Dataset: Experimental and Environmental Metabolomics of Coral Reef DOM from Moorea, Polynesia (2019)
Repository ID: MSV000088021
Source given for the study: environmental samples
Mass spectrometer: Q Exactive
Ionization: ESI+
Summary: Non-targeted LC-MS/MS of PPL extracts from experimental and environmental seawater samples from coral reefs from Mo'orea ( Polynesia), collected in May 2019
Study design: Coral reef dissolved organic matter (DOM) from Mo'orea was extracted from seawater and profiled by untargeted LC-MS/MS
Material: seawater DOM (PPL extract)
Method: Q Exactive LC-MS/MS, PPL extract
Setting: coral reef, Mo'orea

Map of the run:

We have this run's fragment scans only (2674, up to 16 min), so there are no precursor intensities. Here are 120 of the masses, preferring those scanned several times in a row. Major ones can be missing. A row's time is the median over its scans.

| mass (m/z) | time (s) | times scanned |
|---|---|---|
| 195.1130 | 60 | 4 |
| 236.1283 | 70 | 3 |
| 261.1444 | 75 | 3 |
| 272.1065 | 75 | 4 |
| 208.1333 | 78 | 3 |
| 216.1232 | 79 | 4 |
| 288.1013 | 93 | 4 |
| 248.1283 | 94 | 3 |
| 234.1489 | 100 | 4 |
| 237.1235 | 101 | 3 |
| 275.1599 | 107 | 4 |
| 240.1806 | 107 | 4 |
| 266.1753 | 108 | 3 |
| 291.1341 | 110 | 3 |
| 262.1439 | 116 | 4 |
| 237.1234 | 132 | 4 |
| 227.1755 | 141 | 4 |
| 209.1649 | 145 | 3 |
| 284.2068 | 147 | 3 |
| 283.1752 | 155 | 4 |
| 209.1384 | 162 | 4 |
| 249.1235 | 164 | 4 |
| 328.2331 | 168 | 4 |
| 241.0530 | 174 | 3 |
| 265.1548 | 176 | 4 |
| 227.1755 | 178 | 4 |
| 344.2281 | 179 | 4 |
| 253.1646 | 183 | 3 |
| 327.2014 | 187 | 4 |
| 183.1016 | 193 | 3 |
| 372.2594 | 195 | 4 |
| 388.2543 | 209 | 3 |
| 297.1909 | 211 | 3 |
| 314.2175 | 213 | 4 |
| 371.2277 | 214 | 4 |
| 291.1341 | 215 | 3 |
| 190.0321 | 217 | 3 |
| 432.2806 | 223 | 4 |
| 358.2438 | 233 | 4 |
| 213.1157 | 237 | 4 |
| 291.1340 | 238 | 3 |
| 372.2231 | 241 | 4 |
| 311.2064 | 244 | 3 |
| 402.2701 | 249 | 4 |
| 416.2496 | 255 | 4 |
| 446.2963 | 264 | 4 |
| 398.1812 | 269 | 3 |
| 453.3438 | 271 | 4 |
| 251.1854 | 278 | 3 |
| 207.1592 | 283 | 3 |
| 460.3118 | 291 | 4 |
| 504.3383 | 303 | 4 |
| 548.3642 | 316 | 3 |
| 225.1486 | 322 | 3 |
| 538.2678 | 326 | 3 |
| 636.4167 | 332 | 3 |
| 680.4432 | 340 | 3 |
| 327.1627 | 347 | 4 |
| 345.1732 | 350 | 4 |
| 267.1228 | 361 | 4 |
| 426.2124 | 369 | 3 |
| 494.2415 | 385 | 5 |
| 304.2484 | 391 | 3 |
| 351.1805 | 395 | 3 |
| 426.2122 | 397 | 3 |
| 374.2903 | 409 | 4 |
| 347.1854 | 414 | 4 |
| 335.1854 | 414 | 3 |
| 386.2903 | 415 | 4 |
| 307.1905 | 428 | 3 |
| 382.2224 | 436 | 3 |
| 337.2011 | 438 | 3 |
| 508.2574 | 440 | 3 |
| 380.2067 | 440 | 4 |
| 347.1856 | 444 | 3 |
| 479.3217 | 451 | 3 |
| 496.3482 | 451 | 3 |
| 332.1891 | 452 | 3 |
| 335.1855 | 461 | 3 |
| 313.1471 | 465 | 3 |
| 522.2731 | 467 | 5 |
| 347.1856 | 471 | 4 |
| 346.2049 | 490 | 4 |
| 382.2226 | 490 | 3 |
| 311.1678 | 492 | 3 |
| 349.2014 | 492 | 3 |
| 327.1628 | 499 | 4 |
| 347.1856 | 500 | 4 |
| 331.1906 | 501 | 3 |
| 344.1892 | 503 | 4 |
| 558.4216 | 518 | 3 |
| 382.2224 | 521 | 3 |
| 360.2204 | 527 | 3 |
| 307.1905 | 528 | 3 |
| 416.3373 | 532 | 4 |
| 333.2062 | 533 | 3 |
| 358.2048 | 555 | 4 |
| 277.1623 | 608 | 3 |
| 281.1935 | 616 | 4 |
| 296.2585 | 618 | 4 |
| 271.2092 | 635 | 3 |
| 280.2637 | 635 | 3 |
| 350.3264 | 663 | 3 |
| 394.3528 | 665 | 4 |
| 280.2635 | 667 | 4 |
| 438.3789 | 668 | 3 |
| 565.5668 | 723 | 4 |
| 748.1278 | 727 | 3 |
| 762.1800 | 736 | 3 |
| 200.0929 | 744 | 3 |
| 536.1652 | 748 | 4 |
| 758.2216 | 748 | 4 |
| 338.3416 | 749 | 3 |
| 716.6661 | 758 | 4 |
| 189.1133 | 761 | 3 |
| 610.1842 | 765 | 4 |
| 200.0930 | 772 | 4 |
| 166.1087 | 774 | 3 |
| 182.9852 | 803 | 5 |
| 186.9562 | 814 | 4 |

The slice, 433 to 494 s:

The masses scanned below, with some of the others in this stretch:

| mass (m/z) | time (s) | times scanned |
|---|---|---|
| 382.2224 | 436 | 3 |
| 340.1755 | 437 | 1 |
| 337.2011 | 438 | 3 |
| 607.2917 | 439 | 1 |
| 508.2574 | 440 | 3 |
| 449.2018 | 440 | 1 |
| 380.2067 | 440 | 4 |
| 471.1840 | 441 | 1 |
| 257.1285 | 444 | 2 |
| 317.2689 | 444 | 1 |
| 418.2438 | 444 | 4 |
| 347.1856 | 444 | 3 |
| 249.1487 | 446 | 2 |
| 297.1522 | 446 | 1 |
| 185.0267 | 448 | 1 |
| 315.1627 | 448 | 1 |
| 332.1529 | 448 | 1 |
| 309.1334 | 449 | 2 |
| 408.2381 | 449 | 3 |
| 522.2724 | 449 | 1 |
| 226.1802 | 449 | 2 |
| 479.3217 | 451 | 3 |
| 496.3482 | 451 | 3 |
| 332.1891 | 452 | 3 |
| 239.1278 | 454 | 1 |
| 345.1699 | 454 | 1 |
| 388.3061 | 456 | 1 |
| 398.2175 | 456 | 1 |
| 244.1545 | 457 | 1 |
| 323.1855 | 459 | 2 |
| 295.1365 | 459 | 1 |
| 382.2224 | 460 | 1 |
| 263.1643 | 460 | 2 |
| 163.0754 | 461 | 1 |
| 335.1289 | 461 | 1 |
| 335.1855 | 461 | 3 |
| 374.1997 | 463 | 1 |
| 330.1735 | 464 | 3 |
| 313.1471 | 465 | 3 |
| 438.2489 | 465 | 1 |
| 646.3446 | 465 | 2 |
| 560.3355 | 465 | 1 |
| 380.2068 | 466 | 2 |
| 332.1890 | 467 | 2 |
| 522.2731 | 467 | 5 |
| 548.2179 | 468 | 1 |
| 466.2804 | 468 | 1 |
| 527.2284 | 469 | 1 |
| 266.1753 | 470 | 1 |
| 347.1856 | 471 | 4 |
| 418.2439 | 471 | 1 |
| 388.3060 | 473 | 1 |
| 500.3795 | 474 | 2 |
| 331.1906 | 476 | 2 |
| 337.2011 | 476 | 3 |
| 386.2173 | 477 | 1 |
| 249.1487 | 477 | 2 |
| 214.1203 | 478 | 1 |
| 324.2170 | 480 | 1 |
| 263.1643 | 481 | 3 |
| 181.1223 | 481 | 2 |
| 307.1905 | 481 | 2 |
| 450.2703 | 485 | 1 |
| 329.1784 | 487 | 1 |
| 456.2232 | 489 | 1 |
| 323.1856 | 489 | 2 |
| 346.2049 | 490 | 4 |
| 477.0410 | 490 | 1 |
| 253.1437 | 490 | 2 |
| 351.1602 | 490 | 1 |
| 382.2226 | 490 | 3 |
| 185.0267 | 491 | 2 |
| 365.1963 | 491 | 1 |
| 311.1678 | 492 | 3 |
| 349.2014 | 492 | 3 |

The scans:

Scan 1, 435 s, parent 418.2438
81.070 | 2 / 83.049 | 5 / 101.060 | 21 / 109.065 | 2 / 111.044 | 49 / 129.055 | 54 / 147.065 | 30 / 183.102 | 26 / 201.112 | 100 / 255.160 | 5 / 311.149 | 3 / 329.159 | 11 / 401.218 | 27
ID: Ion formula C20H36NO8+; adduct and structure open. Confidence 1.00.
Peak formulas, by exact mass: 83.049 = C5H7O+; 101.060 = C5H9O2+; 111.044 = C6H7O2+; 129.055 = C6H9O3+; 147.065 = C6H11O4+; 183.102 = C10H15O3+; 201.112 = C10H17O4+; 255.160 = C14H23O4+; 329.159 = C16H25O7+; 401.218 = C20H33O8+

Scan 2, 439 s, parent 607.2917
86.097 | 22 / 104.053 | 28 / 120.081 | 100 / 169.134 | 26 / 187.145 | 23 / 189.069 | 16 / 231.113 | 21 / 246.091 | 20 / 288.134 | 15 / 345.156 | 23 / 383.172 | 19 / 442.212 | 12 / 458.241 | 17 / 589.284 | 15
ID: C28H43N6O7S+; most likely C28H42N6O7S as [M+H]+. No structure assigned. Confidence 0.99. Likely class: Carboxylic acids and derivatives.
Peak formulas, by exact mass: 86.097 = C5H12N+; 104.053 = C4H10NS+; 120.081 = C8H10N+; 169.134 = C9H17N2O+; 187.145 = C9H19N2O2+; 231.113 = C13H15N2O2+; 458.241 = C23H32N5O5+

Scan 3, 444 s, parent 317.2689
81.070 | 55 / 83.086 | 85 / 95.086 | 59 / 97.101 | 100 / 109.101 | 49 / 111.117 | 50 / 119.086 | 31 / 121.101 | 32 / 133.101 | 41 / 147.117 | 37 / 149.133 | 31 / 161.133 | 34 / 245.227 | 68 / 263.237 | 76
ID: C18H37O4+; most likely C18H36O4 as [M+H]+. No structure assigned. Confidence 0.98. Likely class: Fatty Acyls.
Peak formulas, by exact mass: 81.070 = C6H9+; 83.086 = C6H11+; 95.086 = C7H11+; 97.101 = C7H13+; 109.101 = C8H13+; 111.117 = C8H15+; 119.086 = C9H11+; 133.101 = C10H13+; 147.117 = C11H15+; 149.133 = C11H17+; 161.133 = C12H17+; 245.227 = C18H29+; 263.237 = C18H31O+

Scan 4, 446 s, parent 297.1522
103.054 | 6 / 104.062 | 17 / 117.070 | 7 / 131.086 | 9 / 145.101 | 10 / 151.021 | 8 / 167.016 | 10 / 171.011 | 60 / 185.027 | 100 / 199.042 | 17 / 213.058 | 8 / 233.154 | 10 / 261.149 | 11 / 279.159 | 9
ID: Ion formula C16H25O3S+; adduct and structure open. Confidence 0.96.
Peak formulas, by exact mass: 103.054 = C8H7+; 104.062 = C8H8+•; 117.070 = C9H9+; 131.086 = C10H11+; 145.101 = C11H13+; 151.021 = C8H7OS+; 167.016 = C8H7O2S+; 171.011 = C7H7O3S+; 185.027 = C8H9O3S+; 199.042 = C9H11O3S+; 213.058 = C10H13O3S+; 233.154 = C15H21O2+; 261.149 = C16H21O3+

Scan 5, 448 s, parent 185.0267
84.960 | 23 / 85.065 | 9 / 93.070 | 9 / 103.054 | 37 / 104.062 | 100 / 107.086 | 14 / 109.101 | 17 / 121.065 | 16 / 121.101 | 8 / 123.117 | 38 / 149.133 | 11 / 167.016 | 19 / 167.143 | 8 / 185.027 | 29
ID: Ion formula C8H9O3S+; adduct and structure open. Possibly formed in the source. Confidence 0.93.
Peak formulas, by exact mass: 85.065 = C5H9O+; 93.070 = C7H9+; 103.054 = C8H7+; 104.062 = C8H8+•; 121.065 = C8H9O+; 167.016 = C8H7O2S+; 185.027 = precursor

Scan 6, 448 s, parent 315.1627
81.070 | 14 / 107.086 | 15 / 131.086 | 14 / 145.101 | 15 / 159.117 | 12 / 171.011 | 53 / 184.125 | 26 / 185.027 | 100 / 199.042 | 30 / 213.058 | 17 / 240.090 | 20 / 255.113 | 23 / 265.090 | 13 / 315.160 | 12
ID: C16H27O4S+; most likely C16H26O4S as [M+H]+. No structure assigned. Confidence 0.94.
Peak formulas, by exact mass: 81.070 = C6H9+; 107.086 = C8H11+; 131.086 = C10H11+; 145.101 = C11H13+; 159.117 = C12H15+; 171.011 = C7H7O3S+; 184.125 = C14H16+•; 185.027 = C8H9O3S+; 199.042 = C9H11O3S+; 213.058 = C10H13O3S+; 315.160 = precursor

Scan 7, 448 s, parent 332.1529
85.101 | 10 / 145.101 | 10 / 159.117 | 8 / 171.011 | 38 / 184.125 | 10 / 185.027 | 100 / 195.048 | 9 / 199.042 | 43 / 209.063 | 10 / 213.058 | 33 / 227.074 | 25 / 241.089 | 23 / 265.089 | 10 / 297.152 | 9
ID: C15H26NO5S+; most likely C15H22O5S as [M+NH4]+. No structure assigned. Confidence 0.85.
Peak formulas, by exact mass: 85.101 = C6H13+; 145.101 = C11H13+; 159.117 = C12H15+; 171.011 = C7H7O3S+; 185.027 = C8H9O3S+; 199.042 = C9H11O3S+; 213.058 = C10H13O3S+; 227.074 = C11H15O3S+; 241.089 = C12H17O3S+; 265.089 = C14H17O3S+

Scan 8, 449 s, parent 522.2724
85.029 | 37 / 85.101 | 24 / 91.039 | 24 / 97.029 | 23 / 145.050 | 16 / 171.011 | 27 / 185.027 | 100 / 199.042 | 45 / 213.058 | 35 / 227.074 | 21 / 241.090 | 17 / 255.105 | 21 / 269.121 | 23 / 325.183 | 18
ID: C24H44NO9S+; most likely C24H40O9S as [M+NH4]+. No structure assigned. A better scan would help confirm this. Confidence 0.77.
Peak formulas, by exact mass: 85.029 = C4H5O2+; 85.101 = C6H13+; 91.039 = C3H7O3+; 97.029 = C5H5O2+; 145.050 = C6H9O4+; 171.011 = C7H7O3S+; 185.027 = C8H9O3S+; 199.042 = C9H11O3S+; 213.058 = C10H13O3S+; 227.074 = C11H15O3S+; 241.090 = C12H17O3S+; 255.105 = C13H19O3S+; 269.121 = C14H21O3S+; 325.183 = C18H29O3S+

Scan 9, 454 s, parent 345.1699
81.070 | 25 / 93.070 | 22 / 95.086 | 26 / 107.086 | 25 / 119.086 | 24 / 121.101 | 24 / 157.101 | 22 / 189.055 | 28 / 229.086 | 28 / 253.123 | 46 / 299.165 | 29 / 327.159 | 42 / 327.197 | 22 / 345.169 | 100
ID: Ion formula C20H25O5+; adduct and structure open. Confidence 0.99.
Peak formulas, by exact mass: 81.070 = C6H9+; 93.070 = C7H9+; 95.086 = C7H11+; 107.086 = C8H11+; 119.086 = C9H11+; 157.101 = C12H13+; 189.055 = C11H9O3+; 229.086 = C14H13O3+; 253.123 = C17H17O2+; 299.165 = C19H23O3+; 327.159 = C20H23O4+; 345.169 = precursor

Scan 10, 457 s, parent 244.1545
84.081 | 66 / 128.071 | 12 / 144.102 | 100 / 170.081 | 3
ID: Icaridin acid, C12H21NO4, [M+H]+, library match (level 2). SMILES CCC(C)OC(=O)N1CCCCC1CC(=O)O.
Peak formulas, by exact mass: 84.081 = C5H10N+ tetrahydropyridinium (piperidine type); 128.071 = C6H10NO2+; 144.102 = C7H14NO2+ from *N1CCCCC1CC(=O)O; 170.081 = C8H12NO3+ from *C(=O)N1CCCCC1CC(=O)O

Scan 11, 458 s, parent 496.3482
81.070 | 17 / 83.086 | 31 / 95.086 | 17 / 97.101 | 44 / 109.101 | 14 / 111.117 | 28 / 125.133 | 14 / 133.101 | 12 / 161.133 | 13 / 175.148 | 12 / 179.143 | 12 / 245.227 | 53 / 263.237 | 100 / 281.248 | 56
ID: C24H50NO9+; most likely C24H46O9 as [M+NH4]+. No structure assigned. Confidence 0.99. Likely class: Fatty Acyls.
Peak formulas, by exact mass: 81.070 = C6H9+; 83.086 = C6H11+; 95.086 = C7H11+; 97.101 = C7H13+; 109.101 = C8H13+; 111.117 = C8H15+; 125.133 = C9H17+; 133.101 = C10H13+; 161.133 = C12H17+; 175.148 = C13H19+; 179.143 = C12H19O+; 245.227 = C18H29+; 263.237 = C18H31O+

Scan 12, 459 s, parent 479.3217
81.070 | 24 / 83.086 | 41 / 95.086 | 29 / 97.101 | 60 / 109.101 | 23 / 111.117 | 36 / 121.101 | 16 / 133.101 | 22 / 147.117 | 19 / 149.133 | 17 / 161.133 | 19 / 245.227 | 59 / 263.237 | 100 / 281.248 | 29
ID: Appears at about the same time as scan 11, and together they fit one molecule, C24H46O9, as [M+NH4]+ there and [M+H]+ here. That would make the ion C24H47O9+.
Peak formulas, by exact mass: 81.070 = C6H9+; 83.086 = C6H11+; 95.086 = C7H11+; 97.101 = C7H13+; 109.101 = C8H13+; 111.117 = C8H15+; 133.101 = C10H13+; 147.117 = C11H15+; 149.133 = C11H17+; 161.133 = C12H17+; 245.227 = C18H29+; 263.237 = C18H31O+; 281.248 = C18H33O2+

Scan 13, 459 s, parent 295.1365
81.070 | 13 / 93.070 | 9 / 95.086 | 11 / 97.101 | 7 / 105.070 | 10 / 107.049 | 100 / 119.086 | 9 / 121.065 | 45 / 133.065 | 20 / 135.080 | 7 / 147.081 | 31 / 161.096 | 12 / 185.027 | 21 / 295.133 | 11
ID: Ion formula C16H23O3S+; adduct and structure open. Possibly formed in the source. Confidence 0.95.
Peak formulas, by exact mass: 81.070 = C6H9+; 93.070 = C7H9+; 95.086 = C7H11+; 97.101 = C7H13+; 105.070 = C8H9+; 107.049 = C7H7O+; 119.086 = C9H11+; 121.065 = C8H9O+; 133.065 = C9H9O+; 135.080 = C9H11O+; 147.081 = C10H11O+; 161.096 = C11H13O+; 185.027 = C8H9O3S+

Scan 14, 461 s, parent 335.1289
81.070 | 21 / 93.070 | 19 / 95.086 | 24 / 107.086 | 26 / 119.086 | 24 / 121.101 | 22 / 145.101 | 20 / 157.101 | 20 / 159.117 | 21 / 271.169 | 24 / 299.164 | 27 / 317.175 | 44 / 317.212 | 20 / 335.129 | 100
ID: Best ion formula, uncertain: C16H24NaO4S+. Another ion of the same compound would help confirm this. Confidence 0.78.
Peak formulas, by exact mass: 81.070 = C6H9+; 93.070 = C7H9+; 95.086 = C7H11+; 107.086 = C8H11+; 119.086 = C9H11+; 145.101 = C11H13+; 157.101 = C12H13+; 159.117 = C12H15+; 335.129 = precursor

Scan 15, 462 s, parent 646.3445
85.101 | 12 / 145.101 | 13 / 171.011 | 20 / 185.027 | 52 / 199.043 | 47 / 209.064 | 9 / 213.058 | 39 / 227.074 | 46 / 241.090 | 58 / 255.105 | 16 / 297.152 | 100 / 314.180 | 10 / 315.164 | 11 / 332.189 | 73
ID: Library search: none. No confident formula. Small ions: 145.101 C11H13+, 85.101 C6H13+.

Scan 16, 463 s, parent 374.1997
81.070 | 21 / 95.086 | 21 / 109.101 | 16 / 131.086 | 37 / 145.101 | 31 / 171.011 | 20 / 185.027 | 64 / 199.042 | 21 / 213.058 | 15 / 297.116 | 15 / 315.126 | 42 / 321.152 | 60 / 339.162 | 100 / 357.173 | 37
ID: Ion formula C18H32NO5S+; adduct and structure open. Confidence 0.99.
Peak formulas, by exact mass: 81.070 = C6H9+; 95.086 = C7H11+; 109.101 = C8H13+; 131.086 = C10H11+; 145.101 = C11H13+; 171.011 = C7H7O3S+; 185.027 = C8H9O3S+; 199.042 = C9H11O3S+; 213.058 = C10H13O3S+; 297.116 = C15H21O4S+; 315.126 = C15H23O5S+; 321.152 = C18H25O3S+; 339.162 = C18H27O4S+; 357.173 = C18H29O5S+

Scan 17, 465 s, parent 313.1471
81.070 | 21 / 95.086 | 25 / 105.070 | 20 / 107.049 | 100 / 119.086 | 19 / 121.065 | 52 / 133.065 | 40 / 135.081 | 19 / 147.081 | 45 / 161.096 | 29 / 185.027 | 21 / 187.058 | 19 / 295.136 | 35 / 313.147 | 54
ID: Ion formula C16H25O4S+; adduct and structure open. Confidence 0.98.
Peak formulas, by exact mass: 81.070 = C6H9+; 95.086 = C7H11+; 105.070 = C8H9+; 107.049 = C7H7O+; 119.086 = C9H11+; 121.065 = C8H9O+; 133.065 = C9H9O+; 135.081 = C9H11O+; 147.081 = C10H11O+; 161.096 = C11H13O+; 185.027 = C8H9O3S+; 295.136 = C16H23O3S+; 313.147 = precursor

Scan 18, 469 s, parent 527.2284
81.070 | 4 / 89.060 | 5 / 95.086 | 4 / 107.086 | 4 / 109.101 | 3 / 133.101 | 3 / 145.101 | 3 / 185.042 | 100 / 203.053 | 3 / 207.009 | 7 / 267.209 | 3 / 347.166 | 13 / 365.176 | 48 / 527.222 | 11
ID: C24H40NaO9S+; most likely C24H40O9S as [M+Na]+. No structure assigned. Another ion of the same compound would help confirm this. Confidence 0.81.
Peak formulas, by exact mass: 89.060 = C4H9O2+; 95.086 = C7H11+; 347.166 = C18H28NaO3S+; 365.176 = C18H30NaO4S+

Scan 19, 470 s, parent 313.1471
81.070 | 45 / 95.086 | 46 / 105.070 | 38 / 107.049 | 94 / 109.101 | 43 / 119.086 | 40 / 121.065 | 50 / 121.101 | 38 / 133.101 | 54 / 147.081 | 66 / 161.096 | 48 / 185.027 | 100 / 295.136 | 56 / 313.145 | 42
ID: Ion formula C16H25O4S+; adduct and structure open. Confidence 0.98.
Peak formulas, by exact mass: 81.070 = C6H9+; 95.086 = C7H11+; 105.070 = C8H9+; 107.049 = C7H7O+; 109.101 = C8H13+; 119.086 = C9H11+; 121.065 = C8H9O+; 133.101 = C10H13+; 147.081 = C10H11O+; 161.096 = C11H13O+; 185.027 = C8H9O3S+; 295.136 = C16H23O3S+; 313.145 = precursor

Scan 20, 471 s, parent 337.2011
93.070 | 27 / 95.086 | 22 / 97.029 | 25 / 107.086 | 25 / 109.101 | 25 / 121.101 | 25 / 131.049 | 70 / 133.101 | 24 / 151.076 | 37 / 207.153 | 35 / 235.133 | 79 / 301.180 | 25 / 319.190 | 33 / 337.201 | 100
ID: Ion formula C19H29O5+; adduct and structure open. Confidence 0.99.
Peak formulas, by exact mass: 93.070 = C7H9+; 95.086 = C7H11+; 97.029 = C5H5O2+; 107.086 = C8H11+; 109.101 = C8H13+; 131.049 = C9H7O+; 133.101 = C10H13+; 151.076 = C9H11O2+; 235.133 = C14H19O3+; 301.180 = C19H25O3+; 319.190 = C19H27O4+; 337.201 = precursor

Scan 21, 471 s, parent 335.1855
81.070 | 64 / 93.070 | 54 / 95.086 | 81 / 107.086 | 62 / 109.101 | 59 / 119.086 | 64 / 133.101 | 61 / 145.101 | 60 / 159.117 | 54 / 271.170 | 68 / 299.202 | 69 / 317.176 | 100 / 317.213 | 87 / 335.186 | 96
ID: Ion formula C19H27O5+; adduct and structure open. Confidence 1.00.
Peak formulas, by exact mass: 81.070 = C6H9+; 93.070 = C7H9+; 95.086 = C7H11+; 107.086 = C8H11+; 109.101 = C8H13+; 119.086 = C9H11+; 133.101 = C10H13+; 145.101 = C11H13+; 159.117 = C12H15+; 271.170 = C18H23O2+; 317.176 = C19H25O4+; 335.186 = precursor

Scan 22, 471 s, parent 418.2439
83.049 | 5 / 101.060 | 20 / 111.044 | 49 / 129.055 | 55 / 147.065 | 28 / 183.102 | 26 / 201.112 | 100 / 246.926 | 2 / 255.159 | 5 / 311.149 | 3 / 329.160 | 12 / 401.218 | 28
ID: Ion formula C20H36NO8+; adduct and structure open. Confidence 1.00.
Peak formulas, by exact mass: 83.049 = C5H7O+; 101.060 = C5H9O2+; 111.044 = C6H7O2+; 129.055 = C6H9O3+; 147.065 = C6H11O4+; 183.102 = C10H15O3+; 201.112 = C10H17O4+; 255.159 = C14H23O4+; 329.160 = C16H25O7+; 401.218 = C20H33O8+

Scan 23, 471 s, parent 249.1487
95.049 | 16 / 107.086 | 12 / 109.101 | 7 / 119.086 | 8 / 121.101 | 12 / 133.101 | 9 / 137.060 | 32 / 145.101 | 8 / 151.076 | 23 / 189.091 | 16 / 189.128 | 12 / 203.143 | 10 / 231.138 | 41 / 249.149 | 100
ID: C15H21O3+; most likely C15H20O3 as [M+H]+. No structure assigned. Confidence 0.94.
Peak formulas, by exact mass: 95.049 = C6H7O+; 107.086 = C8H11+; 109.101 = C8H13+; 119.086 = C9H11+; 133.101 = C10H13+; 137.060 = C8H9O2+; 145.101 = C11H13+; 151.076 = C9H11O2+; 189.091 = C12H13O2+; 189.128 = C13H17O+; 203.143 = C14H19O+; 231.138 = C15H19O2+; 249.149 = precursor

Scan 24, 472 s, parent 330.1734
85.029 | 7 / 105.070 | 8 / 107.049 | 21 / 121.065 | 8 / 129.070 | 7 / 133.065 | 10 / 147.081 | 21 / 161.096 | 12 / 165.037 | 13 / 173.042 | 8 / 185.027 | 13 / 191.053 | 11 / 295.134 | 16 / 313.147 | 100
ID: Ion formula C16H28NO4S+; adduct and structure open. Confidence 0.97.
Peak formulas, by exact mass: 85.029 = C4H5O2+; 105.070 = C8H9+; 107.049 = C7H7O+; 121.065 = C8H9O+; 129.070 = C10H9+; 133.065 = C9H9O+; 147.081 = C10H11O+; 161.096 = C11H13O+; 165.037 = C9H9OS+; 173.042 = C11H9S+; 185.027 = C8H9O3S+; 313.147 = C16H25O4S+

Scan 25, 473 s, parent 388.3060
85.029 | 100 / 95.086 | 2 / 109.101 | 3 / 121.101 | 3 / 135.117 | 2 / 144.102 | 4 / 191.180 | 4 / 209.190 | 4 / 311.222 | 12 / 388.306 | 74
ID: Level 3: CAR 14:0;O | C21H41NO5 | [M+H]+. The places of the oxygens and of any double bond are not determined.
Peak formulas, by exact mass: 85.029 = C4H5O2+; 311.222 = C18H31O4+; 388.306 = precursor

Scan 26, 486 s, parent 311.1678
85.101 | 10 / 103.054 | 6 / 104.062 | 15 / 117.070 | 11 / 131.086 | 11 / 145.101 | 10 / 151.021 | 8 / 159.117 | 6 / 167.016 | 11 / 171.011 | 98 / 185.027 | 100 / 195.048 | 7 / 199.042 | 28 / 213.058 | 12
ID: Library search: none. Tentative formulas, best first: C17H27O3S+, score 0.88. If C17H27O3S+: peaks explained: 213.058 C10H13O3S+, 199.042 C9H11O3S+, 195.048 C10H11O2S+, 185.027 C8H9O3S+, 171.011 C7H7O3S+, 167.016 C8H7O2S+, 159.117 C12H15+, 151.021 C8H7OS+, 145.101 C11H13+, 131.086 C10H11+, 117.070 C9H9+, 103.054 C8H7+, 85.101 C6H13+.

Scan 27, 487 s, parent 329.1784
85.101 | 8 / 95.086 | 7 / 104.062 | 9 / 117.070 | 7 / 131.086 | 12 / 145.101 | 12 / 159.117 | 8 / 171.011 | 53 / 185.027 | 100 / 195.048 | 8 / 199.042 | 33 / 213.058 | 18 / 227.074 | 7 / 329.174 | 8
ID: Ion formula C17H29O4S+; adduct and structure open. Confidence 0.95.
Peak formulas, by exact mass: 85.101 = C6H13+; 95.086 = C7H11+; 117.070 = C9H9+; 131.086 = C10H11+; 145.101 = C11H13+; 159.117 = C12H15+; 171.011 = C7H7O3S+; 185.027 = C8H9O3S+; 199.042 = C9H11O3S+; 213.058 = C10H13O3S+; 227.074 = C11H15O3S+

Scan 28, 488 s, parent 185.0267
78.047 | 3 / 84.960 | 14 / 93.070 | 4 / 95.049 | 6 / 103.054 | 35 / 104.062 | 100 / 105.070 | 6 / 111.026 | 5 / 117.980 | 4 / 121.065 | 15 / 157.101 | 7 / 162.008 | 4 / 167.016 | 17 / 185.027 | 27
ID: Ion formula C8H9O3S+; adduct and structure open. Possibly formed in the source. Confidence 0.93.
Peak formulas, by exact mass: 95.049 = C6H7O+; 103.054 = C8H7+; 104.062 = C8H8+•; 105.070 = C8H9+; 111.026 = C6H7S+; 121.065 = C8H9O+; 167.016 = C8H7O2S+; 185.027 = precursor

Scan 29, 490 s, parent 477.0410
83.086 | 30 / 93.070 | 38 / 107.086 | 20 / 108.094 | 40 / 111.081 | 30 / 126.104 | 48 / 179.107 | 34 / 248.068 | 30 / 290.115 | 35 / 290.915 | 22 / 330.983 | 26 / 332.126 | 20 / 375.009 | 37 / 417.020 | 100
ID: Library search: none. No confident formula. Precursor loses C2H4O2 to 417.020, C6H10O4 to 330.983. Small ions: 111.081 C7H11O+, 107.086 C8H11+, 93.070 C7H9+, 83.086 C6H11+.

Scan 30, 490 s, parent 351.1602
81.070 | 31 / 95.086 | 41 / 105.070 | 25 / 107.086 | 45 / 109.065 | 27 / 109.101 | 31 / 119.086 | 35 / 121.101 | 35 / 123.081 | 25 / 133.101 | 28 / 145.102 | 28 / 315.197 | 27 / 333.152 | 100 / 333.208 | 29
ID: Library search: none. No confident formula. Small ions: 145.102 C11H13+, 133.101 C10H13+, 123.081 C8H11O+, 119.086 C9H11+, 109.101 C8H13+, 109.065 C7H9O+, 107.086 C8H11+, 105.070 C8H9+, 95.086 C7H11+, 81.070 C6H9+.

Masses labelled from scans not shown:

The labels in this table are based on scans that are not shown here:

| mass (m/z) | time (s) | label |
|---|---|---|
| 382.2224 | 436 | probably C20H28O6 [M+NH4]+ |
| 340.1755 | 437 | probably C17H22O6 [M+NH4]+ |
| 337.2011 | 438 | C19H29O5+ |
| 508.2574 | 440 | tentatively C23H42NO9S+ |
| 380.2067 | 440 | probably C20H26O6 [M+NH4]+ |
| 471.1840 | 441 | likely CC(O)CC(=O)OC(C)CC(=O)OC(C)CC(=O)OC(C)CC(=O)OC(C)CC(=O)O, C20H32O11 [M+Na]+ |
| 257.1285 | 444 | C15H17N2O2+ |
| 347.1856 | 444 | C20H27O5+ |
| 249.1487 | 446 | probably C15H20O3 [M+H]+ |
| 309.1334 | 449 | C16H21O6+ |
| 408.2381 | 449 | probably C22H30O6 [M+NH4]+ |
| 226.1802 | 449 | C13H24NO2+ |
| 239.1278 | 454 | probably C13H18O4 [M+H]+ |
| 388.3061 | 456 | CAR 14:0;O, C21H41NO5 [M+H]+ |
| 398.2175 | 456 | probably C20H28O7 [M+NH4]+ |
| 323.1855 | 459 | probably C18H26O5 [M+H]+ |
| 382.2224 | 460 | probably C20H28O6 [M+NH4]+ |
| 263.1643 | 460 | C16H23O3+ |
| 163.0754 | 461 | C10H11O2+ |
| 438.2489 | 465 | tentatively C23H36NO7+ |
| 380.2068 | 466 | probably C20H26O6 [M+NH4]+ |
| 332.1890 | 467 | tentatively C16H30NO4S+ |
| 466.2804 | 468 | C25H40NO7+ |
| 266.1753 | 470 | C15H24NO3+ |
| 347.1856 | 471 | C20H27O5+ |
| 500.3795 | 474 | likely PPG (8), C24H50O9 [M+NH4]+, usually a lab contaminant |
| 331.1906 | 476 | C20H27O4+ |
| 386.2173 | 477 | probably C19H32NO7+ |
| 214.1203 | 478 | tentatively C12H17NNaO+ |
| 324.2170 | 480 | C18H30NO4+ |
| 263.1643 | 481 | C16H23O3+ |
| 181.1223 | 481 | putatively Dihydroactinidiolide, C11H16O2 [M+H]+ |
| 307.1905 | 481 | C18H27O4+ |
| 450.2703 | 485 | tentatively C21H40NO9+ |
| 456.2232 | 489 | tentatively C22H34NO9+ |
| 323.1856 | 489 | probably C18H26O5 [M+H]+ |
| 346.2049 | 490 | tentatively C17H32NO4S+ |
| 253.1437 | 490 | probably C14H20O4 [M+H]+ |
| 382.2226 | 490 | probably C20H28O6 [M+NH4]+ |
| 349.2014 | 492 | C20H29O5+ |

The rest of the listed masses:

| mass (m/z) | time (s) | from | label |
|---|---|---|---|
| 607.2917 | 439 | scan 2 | probably C28H42N6O7S [M+H]+ |
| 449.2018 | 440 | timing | probably [M+H]+ of the molecule that gives 471.1840 (C20H32O11) |
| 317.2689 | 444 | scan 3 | probably C18H36O4 [M+H]+ |
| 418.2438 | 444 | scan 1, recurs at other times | C20H36NO8+ (perhaps background, or a peak's tail) |
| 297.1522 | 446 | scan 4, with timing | probably [M+H-H2O]+ of the molecule that gives 315.1627 (C16H26O4S) |
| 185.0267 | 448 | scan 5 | C8H9O3S+ |
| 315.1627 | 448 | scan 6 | probably C16H26O4S [M+H]+ |
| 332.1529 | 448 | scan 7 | probably C15H22O5S [M+NH4]+ |
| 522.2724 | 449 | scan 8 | probably C24H40O9S [M+NH4]+ |
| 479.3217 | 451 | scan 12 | probably C24H46O9 [M+H]+ |
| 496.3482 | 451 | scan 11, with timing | probably [M+NH4]+ of the molecule that gives 479.3217 (C24H46O9) |
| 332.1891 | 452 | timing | probably [M+NH4]+ of the molecule that gives 315.1627 (C16H26O4S) |
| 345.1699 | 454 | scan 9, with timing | probably [M+H-2H2O]+ of the molecule that gives 398.2175 (C20H28O7) |
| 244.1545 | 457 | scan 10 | putatively Icaridin acid, C12H21NO4 [M+H]+ |
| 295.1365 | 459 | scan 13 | probably C16H23O3S+ |
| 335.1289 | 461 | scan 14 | tentatively C16H24NaO4S+ |
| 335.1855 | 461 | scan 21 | C19H27O5+ |
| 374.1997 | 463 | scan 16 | C18H32NO5S+ |
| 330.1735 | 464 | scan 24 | C16H28NO4S+ |
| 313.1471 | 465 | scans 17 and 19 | C16H25O4S+ |
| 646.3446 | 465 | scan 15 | unknown |
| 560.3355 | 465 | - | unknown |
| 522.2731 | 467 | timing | probably [M+NH4]+ of the molecule that gives 527.2284 (C24H40O9S) |
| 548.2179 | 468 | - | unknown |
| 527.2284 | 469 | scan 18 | probably C24H40O9S [M+Na]+ |
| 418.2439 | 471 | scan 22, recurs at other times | C20H36NO8+ (perhaps background, or a peak's tail) |
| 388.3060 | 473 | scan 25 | CAR 14:0;O, C21H41NO5 [M+H]+ |
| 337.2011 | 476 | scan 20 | C19H29O5+ |
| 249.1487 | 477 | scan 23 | probably C15H20O3 [M+H]+ |
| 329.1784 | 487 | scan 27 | C17H29O4S+ |
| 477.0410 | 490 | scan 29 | unknown |
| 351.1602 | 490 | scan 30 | unknown |
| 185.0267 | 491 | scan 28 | C8H9O3S+ |
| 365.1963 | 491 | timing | probably [M+H]+ of the molecule that gives 382.2226 (C20H28O6) |
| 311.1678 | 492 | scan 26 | unknown |

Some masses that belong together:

- At 441 s, 2 masses probably come from one molecule, likely CC(O)CC(=O)OC(C)CC(=O)OC(C)CC(=O)OC(C)CC(=O)OC(C)CC(=O)O (C20H32O11): 471.1840 [M+Na]+ and 449.2018 [M+H]+.
- At 448 s, 3 masses probably come from one molecule, C16H26O4S: 315.1627 [M+H]+, 332.1891 [M+NH4]+ and 297.1522 [M+H-H2O]+.
- At 451 s, 2 masses probably come from one molecule, C24H46O9: 479.3217 [M+H]+ and 496.3482 [M+NH4]+.
- At 456 s, 2 masses probably come from one molecule, C20H28O7: 398.2175 [M+NH4]+ and 345.1699 [M+H-2H2O]+.
- At 469 s, 2 masses probably come from one molecule, C24H40O9S: 527.2284 [M+Na]+ and 522.2731 [M+NH4]+.
- At 490 s, 2 masses probably come from one molecule, C20H28O6: 382.2226 [M+NH4]+ and 365.1963 [M+H]+.